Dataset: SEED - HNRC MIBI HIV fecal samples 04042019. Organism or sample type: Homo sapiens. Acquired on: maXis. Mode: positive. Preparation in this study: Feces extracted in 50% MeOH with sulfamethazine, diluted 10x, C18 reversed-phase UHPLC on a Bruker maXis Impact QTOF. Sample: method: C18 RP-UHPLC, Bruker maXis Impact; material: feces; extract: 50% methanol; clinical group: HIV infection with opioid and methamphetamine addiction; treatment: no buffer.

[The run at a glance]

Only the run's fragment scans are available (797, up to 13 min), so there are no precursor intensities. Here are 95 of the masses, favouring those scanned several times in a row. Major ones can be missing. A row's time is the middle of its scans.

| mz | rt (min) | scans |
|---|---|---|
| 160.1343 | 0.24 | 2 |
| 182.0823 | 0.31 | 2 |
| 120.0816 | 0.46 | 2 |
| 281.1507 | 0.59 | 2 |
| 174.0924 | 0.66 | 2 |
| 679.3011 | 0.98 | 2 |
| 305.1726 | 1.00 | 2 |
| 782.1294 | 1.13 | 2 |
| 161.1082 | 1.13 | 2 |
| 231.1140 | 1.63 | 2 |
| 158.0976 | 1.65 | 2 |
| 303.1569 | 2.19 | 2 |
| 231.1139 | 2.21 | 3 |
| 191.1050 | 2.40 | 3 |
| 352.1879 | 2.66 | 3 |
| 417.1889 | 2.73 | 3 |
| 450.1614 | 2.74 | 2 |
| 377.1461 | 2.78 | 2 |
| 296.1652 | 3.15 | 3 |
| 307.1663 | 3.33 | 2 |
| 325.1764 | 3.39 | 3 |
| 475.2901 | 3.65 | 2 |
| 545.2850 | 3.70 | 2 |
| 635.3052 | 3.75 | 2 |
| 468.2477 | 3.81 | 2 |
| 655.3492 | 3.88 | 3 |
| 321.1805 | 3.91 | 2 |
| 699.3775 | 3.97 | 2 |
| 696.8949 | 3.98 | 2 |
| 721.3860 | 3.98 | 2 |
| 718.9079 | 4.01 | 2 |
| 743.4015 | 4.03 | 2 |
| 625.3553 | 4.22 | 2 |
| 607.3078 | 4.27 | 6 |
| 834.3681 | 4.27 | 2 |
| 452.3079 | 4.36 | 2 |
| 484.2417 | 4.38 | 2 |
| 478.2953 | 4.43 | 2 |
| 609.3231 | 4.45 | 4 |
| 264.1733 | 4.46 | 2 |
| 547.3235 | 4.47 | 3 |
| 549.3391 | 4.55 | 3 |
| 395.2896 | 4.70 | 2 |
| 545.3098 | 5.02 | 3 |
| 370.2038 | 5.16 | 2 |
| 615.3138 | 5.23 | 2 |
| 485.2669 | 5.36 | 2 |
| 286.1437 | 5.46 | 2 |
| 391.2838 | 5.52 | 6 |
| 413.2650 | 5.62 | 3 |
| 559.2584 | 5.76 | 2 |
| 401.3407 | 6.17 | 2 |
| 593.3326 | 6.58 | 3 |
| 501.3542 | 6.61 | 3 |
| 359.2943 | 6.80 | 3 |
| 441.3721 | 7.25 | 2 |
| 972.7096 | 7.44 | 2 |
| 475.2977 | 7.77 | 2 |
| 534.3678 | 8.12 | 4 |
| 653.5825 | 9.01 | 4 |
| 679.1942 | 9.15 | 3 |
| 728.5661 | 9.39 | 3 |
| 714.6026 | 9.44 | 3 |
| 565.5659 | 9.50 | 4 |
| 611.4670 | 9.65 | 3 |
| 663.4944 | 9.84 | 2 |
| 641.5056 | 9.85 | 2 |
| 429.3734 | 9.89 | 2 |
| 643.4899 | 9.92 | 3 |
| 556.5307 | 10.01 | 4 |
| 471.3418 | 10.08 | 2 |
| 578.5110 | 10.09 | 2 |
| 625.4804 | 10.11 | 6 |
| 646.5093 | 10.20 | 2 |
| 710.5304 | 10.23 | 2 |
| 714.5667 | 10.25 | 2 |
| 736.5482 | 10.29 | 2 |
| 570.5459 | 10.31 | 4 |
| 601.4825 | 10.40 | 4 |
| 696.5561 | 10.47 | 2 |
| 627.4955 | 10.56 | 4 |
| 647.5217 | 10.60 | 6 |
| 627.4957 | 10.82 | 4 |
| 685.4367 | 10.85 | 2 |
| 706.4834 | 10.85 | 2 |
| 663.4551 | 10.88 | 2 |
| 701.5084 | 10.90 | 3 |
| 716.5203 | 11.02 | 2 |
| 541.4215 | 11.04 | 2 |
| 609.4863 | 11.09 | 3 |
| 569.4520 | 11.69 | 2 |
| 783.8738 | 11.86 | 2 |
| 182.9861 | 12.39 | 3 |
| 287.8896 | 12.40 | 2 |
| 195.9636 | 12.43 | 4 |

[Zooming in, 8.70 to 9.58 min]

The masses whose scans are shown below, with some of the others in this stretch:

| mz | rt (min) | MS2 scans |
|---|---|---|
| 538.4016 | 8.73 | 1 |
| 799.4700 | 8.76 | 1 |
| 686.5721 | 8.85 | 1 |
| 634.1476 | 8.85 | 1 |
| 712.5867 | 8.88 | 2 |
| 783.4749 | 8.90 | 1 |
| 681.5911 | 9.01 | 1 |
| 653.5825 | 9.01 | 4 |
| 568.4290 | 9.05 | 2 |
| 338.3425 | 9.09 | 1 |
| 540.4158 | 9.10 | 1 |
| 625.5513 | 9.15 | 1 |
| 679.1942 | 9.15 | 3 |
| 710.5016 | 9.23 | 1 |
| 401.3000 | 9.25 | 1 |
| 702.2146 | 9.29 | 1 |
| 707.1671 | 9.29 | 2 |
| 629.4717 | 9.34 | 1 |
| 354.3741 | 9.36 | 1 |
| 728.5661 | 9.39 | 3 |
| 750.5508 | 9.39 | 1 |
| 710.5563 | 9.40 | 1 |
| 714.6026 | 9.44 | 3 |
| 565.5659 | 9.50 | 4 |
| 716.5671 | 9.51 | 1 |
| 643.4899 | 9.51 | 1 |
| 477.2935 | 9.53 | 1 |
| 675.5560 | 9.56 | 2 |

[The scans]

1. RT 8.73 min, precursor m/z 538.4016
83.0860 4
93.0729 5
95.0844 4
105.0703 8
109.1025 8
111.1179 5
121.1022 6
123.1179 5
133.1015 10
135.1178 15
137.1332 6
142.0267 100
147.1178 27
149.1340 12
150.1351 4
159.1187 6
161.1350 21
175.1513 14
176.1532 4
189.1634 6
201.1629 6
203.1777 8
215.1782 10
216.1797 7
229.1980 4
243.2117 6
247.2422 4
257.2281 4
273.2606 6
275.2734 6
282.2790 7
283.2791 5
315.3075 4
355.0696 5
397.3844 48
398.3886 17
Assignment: Level 3: C31H56NO4P | [M+H]+ | C1CC2(C)C(C(C)CCC(CC)C(C)C)CCC2C2CC=C3CC(OP(=O)(O)OCCN)CCC3(C)C12 or isomer.
Peak formulas, by exact mass:
  397.3844 C29H49+
  257.2281 C19H29+
  243.2117 C18H27+
  229.1980 C17H25+
  215.1782 C16H23+
  203.1777 C15H23+
  201.1629 C15H21+
  189.1634 C14H21+
  159.1187 C12H15+
  149.1340 C11H17+
  147.1178 C11H15+
  142.0267 C2H9NO4P+
  137.1332 C10H17+
  135.1178 C10H15+
  133.1015 C10H13+
  123.1179 C9H15+
  121.1022 C9H13+
  109.1025 C8H13+
  105.0703 C8H9+
  95.0844 C7H11+
  83.0860 C6H11+

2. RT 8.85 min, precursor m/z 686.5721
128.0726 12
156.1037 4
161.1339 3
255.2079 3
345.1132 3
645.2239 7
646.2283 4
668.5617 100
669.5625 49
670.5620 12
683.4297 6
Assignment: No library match. Formula: undetermined. Neutral losses: H2O to 668.5617. Fragments with one fitting formula: 128.0726 C6H10NO2+.

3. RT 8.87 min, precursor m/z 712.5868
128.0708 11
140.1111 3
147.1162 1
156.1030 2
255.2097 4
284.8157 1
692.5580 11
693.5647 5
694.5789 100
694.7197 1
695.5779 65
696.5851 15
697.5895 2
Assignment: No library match. Formula candidates: C38H83NO8P+ 0.17. Neutral losses: H2O to 694.5789.

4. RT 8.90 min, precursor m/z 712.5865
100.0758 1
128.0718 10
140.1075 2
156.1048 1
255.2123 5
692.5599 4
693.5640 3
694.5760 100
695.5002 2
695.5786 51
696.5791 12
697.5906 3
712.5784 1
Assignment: Formula C45H77NO5 ([M+H]+), rings plus double bonds: 8. No structure assigned.
Peak formulas, by exact mass:
  694.5760 C45H76NO4+
  255.2123 C19H27+
  128.0718 C6H10NO2+

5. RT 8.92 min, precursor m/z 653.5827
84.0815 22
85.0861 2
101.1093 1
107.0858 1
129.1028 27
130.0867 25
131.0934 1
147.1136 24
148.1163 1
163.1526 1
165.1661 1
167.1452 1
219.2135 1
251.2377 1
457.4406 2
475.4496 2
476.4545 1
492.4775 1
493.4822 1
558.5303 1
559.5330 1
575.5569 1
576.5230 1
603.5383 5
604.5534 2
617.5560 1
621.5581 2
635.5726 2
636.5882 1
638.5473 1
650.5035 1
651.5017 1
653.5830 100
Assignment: Likely formula C39H76N2O5 ([M+H]+, ion C39H77N2O5+). Estimated probability 0.71.
Possible structures for C39H76N2O5 [M+H]+ (probability):
  0.10 COC(=O)CCCCCCCCCCCCCCCCCCCCCCCCCCCCCCC(=O)NC(CCCCN)C(=O)O (in silico)
  0.90 none of these
Peak formulas, by exact mass:
  653.5830 C39H77N2O5+ precursor
  635.5726 C39H75N2O4+
  621.5581 C38H73N2O4+
  575.5569 C37H71N2O2+
  558.5303 C37H68NO2+
  492.4775 C32H62NO2+
  457.4406 C27H57N2O3+
  147.1136 C6H15N2O2+
  130.0867 C6H12NO2+
  129.1028 C6H13N2O+
  84.0815 C5H10N+

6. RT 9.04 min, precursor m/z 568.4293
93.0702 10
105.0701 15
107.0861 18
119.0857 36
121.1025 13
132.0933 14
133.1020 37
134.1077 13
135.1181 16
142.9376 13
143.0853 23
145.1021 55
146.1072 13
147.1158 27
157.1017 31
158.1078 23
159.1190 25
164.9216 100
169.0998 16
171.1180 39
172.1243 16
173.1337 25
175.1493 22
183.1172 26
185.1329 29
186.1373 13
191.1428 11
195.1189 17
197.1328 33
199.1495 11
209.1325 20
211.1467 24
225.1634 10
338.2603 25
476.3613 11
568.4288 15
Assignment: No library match. Formula: undetermined. Fragments with one fitting formula: 145.1021 C11H13+, 135.1181 C10H15+, 133.1020 C10H13+, 121.1025 C9H13+.

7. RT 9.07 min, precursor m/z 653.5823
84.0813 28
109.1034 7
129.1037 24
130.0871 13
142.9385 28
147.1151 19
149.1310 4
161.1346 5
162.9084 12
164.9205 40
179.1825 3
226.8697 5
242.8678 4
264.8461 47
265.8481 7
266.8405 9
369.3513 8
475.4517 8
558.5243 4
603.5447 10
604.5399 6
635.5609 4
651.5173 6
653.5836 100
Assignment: Tentative composition C39H77N2O5+. A better scan would help confirm this.

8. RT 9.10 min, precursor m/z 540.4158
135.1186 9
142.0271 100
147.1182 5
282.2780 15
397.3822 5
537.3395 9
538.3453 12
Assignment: Likely formula C31H58NO4P ([M+H]+, ion C31H59NO4P+). Estimated probability 0.96.
Possible structures for C31H58NO4P [M+H]+ (probability):
  0.39 CCC(CCC(C)C1CCC2C3CCC4CC(OP(=O)(O)OCCN)CCC4(C)C3CCC12C)C(C)C
  0.61 none of these
Peak formulas, by exact mass:
  397.3822 C29H49+
  282.2780 C18H36NO+
  147.1182 C11H15+
  142.0271 C2H9NO4P+
  135.1186 C10H15+

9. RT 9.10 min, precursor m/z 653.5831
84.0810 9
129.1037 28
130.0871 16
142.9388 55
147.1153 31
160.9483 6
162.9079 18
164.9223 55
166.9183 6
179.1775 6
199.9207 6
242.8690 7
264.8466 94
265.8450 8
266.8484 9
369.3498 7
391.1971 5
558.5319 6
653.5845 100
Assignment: Tentative composition C39H77N2O5+. A better scan would help confirm this. Much of the strong signal is not assigned to this ion.

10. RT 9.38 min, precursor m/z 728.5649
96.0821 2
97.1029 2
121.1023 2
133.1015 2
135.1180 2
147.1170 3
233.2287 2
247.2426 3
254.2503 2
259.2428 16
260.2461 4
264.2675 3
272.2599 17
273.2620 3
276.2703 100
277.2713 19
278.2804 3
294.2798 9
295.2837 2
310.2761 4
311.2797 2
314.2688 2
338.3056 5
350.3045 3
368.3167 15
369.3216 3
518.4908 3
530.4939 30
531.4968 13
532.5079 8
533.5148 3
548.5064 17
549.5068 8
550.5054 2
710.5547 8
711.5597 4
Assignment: Lipid HexCer 35:2;O3 (C41H77NO9, [M+H]+); chains and positions are not fixed. Estimated probability 0.96.
Peak formulas, by exact mass:
  710.5547 C41H76NO8+
  548.5064 C35H66NO3+
  532.5079 C35H66NO2+
  530.4939 C35H64NO2+
  368.3167 C22H42NO3+
  338.3056 C21H40NO2+
  294.2798 C19H36NO+
  276.2703 C19H34N+
  272.2599 C16H34NO2+
  259.2428 C19H31+

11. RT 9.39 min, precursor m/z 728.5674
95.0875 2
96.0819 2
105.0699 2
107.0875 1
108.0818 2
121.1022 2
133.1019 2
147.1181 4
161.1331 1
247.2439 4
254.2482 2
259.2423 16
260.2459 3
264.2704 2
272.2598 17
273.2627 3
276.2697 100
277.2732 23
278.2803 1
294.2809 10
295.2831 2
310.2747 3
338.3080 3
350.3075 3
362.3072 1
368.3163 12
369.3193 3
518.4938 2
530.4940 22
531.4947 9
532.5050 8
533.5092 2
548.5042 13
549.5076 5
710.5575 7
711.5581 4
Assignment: Lipid HexCer 35:2;O3 (C41H77NO9, [M+H]+); chains and positions are not fixed. Estimated probability 0.96.
Peak formulas, by exact mass:
  710.5575 C41H76NO8+
  548.5042 C35H66NO3+
  532.5050 C35H66NO2+
  530.4940 C35H64NO2+
  368.3163 C22H42NO3+
  294.2809 C19H36NO+
  276.2697 C19H34N+
  272.2598 C16H34NO2+
  259.2423 C19H31+

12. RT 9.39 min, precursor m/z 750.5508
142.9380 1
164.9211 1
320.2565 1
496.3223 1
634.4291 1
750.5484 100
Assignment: Appears at about the same time as scan 10, and the two masses fit one molecule, C41H77NO9, as [M+H]+ there and [M+Na]+ here. The ion is then C41H77NNaO9+.
Peak formulas, by exact mass:
  750.5484 C41H77NNaO9+ precursor
  634.4291 C34H61NNaO8+
  496.3223 C25H47NNaO7+

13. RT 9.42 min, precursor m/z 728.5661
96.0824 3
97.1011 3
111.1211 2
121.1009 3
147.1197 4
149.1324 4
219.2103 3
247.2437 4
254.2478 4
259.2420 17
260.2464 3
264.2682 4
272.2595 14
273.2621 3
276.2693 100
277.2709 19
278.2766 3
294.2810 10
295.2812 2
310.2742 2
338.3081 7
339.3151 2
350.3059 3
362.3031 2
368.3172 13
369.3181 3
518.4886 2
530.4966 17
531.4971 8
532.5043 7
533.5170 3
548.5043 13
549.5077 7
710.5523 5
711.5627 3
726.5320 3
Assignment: Lipid HexCer 35:2;O3 (C41H77NO9, [M+H]+); chains and positions are not fixed. Estimated probability 0.95.
Peak formulas, by exact mass:
  710.5523 C41H76NO8+
  549.5077 C39H65O+
  548.5043 C35H66NO3+
  530.4966 C35H64NO2+
  368.3172 C22H42NO3+
  338.3081 C21H40NO2+
  294.2810 C19H36NO+
  276.2693 C19H34N+
  272.2595 C16H34NO2+
  259.2420 C19H31+
  254.2478 C16H32NO+
  149.1324 C11H17+

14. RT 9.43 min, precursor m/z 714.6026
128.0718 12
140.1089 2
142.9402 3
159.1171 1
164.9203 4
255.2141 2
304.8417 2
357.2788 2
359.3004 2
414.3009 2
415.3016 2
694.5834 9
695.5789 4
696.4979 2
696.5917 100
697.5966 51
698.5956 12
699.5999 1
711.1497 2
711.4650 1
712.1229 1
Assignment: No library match. Formula candidates: C45H80NO5+ 0.80. Top candidate: [M+H]+ of C45H79NO5. If C45H80NO5+: fragment formulas: 696.5917 C45H78NO4+, 128.0718 C6H10NO2+. Neutral losses: H2O to 696.5917.

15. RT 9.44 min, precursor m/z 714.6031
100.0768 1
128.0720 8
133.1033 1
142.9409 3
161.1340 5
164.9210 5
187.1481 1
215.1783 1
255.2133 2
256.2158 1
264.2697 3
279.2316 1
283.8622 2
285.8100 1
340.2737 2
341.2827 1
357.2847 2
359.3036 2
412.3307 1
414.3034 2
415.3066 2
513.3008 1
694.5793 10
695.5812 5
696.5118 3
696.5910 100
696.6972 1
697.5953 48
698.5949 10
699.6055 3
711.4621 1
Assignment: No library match. Formula candidates: C45H80NO5+ 0.76; C40H80N3O7+ 0.09. Top candidate: [M+H]+ of C45H79NO5. If C45H80NO5+: assigned ions: 696.5910 C45H78NO4+, 161.1340 C12H17+, 128.0720 C6H10NO2+. Neutral losses: H2O to 696.5910.

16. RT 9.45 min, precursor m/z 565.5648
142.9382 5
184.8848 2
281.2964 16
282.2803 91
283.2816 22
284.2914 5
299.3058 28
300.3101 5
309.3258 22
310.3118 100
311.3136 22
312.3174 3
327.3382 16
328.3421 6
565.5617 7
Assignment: Likely N-[2-(hexadecanoylamino)ethyl]octadecanamide, CCCCCCCCCCCCCCCCCC(=O)NCCNC(=O)CCCCCCCCCCCCCCC or a close isomer (C36H72N2O2, [M+H]+). Estimated probability 0.73. Likely class: Fatty Acyls.
Peak formulas, by exact mass:
  565.5617 C36H73N2O2+ precursor
  327.3382 C20H43N2O+
  310.3118 C20H40NO+
  309.3258 C20H41N2+
  299.3058 C18H39N2O+
  282.2803 C18H36NO+
  281.2964 C18H37N2+

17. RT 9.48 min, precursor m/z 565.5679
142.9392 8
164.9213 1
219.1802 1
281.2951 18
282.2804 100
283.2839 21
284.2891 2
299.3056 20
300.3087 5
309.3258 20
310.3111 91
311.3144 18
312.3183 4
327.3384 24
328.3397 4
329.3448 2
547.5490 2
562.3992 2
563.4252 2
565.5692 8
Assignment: Likely N-[2-(hexadecanoylamino)ethyl]octadecanamide, CCCCCCCCCCCCCCCCCC(=O)NCCNC(=O)CCCCCCCCCCCCCCC or a close isomer (C36H72N2O2, [M+H]+). Estimated probability 0.73.
Peak formulas, by exact mass:
  565.5692 C36H73N2O2+ precursor
  327.3384 C20H43N2O+
  310.3111 C20H40NO+
  309.3258 C20H41N2+
  299.3056 C18H39N2O+
  282.2804 C18H36NO+
  281.2951 C18H37N2+

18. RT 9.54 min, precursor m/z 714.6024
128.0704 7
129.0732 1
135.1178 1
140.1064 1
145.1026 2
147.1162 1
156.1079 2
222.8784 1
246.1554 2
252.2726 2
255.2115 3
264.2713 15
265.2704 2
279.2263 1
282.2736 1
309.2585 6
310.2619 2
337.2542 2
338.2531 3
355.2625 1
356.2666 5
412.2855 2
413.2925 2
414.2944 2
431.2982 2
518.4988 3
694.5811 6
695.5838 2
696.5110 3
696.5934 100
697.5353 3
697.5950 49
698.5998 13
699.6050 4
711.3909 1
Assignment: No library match. Formula candidates: C40H80N3O7+ 0.19. Neutral losses: H2O to 696.5934.

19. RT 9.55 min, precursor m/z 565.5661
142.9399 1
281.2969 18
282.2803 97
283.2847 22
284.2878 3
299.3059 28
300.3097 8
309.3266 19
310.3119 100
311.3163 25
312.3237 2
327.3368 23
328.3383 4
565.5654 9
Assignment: Likely N-[2-(hexadecanoylamino)ethyl]octadecanamide, CCCCCCCCCCCCCCCCCC(=O)NCCNC(=O)CCCCCCCCCCCCCCC or a close isomer (C36H72N2O2, [M+H]+). Estimated probability 0.73.
Peak formulas, by exact mass:
  565.5654 C36H73N2O2+ precursor
  327.3368 C20H43N2O+
  310.3119 C20H40NO+
  309.3266 C20H41N2+
  299.3059 C18H39N2O+
  282.2803 C18H36NO+
  281.2969 C18H37N2+

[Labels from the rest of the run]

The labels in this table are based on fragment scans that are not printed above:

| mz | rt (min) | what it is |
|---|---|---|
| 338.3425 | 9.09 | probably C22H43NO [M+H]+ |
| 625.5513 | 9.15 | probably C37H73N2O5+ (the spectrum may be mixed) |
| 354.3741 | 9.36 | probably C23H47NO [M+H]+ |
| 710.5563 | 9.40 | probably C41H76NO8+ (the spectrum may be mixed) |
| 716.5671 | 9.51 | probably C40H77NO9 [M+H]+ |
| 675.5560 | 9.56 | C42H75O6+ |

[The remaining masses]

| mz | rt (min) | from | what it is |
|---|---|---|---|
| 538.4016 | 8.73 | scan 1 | tentatively CCC(CCC(C)C1CCC2C3CC=C4CC(OP(=O)(O)OCCN)CCC4(C)C3CCC12C)C(C)C or an isomer, C31H56NO4P [M+H]+ |
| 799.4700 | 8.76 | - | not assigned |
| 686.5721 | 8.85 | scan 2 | not assigned |
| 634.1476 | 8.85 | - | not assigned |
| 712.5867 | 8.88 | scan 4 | probably C45H77NO5 [M+H]+ |
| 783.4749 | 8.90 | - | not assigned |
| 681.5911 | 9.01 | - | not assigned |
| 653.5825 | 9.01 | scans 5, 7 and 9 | probably C39H76N2O5 [M+H]+ |
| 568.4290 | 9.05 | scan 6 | not assigned |
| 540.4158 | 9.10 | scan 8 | probably C31H58NO4P [M+H]+ |
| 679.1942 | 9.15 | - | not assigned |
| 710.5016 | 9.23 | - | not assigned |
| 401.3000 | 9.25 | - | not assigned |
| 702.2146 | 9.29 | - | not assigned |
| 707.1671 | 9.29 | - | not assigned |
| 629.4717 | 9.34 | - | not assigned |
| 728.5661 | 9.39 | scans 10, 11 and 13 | HexCer 35:2;O3, C41H77NO9 [M+H]+ |
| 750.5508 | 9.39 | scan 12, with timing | probably [M+Na]+ of the molecule that gives 728.5661 (HexCer 35:2;O3) |
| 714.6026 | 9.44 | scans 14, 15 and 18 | not assigned |
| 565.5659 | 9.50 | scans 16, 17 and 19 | likely N-[2-(hexadecanoylamino)ethyl]octadecanamide or an isomer, C36H72N2O2 [M+H]+, usually a lab contaminant |
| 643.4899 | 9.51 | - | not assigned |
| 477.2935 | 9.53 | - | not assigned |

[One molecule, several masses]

- At 9.39 min, 2 masses probably come from one molecule, HexCer 35:2;O3 (C41H77NO9): 728.5661 [M+H]+ and 750.5508 [M+Na]+.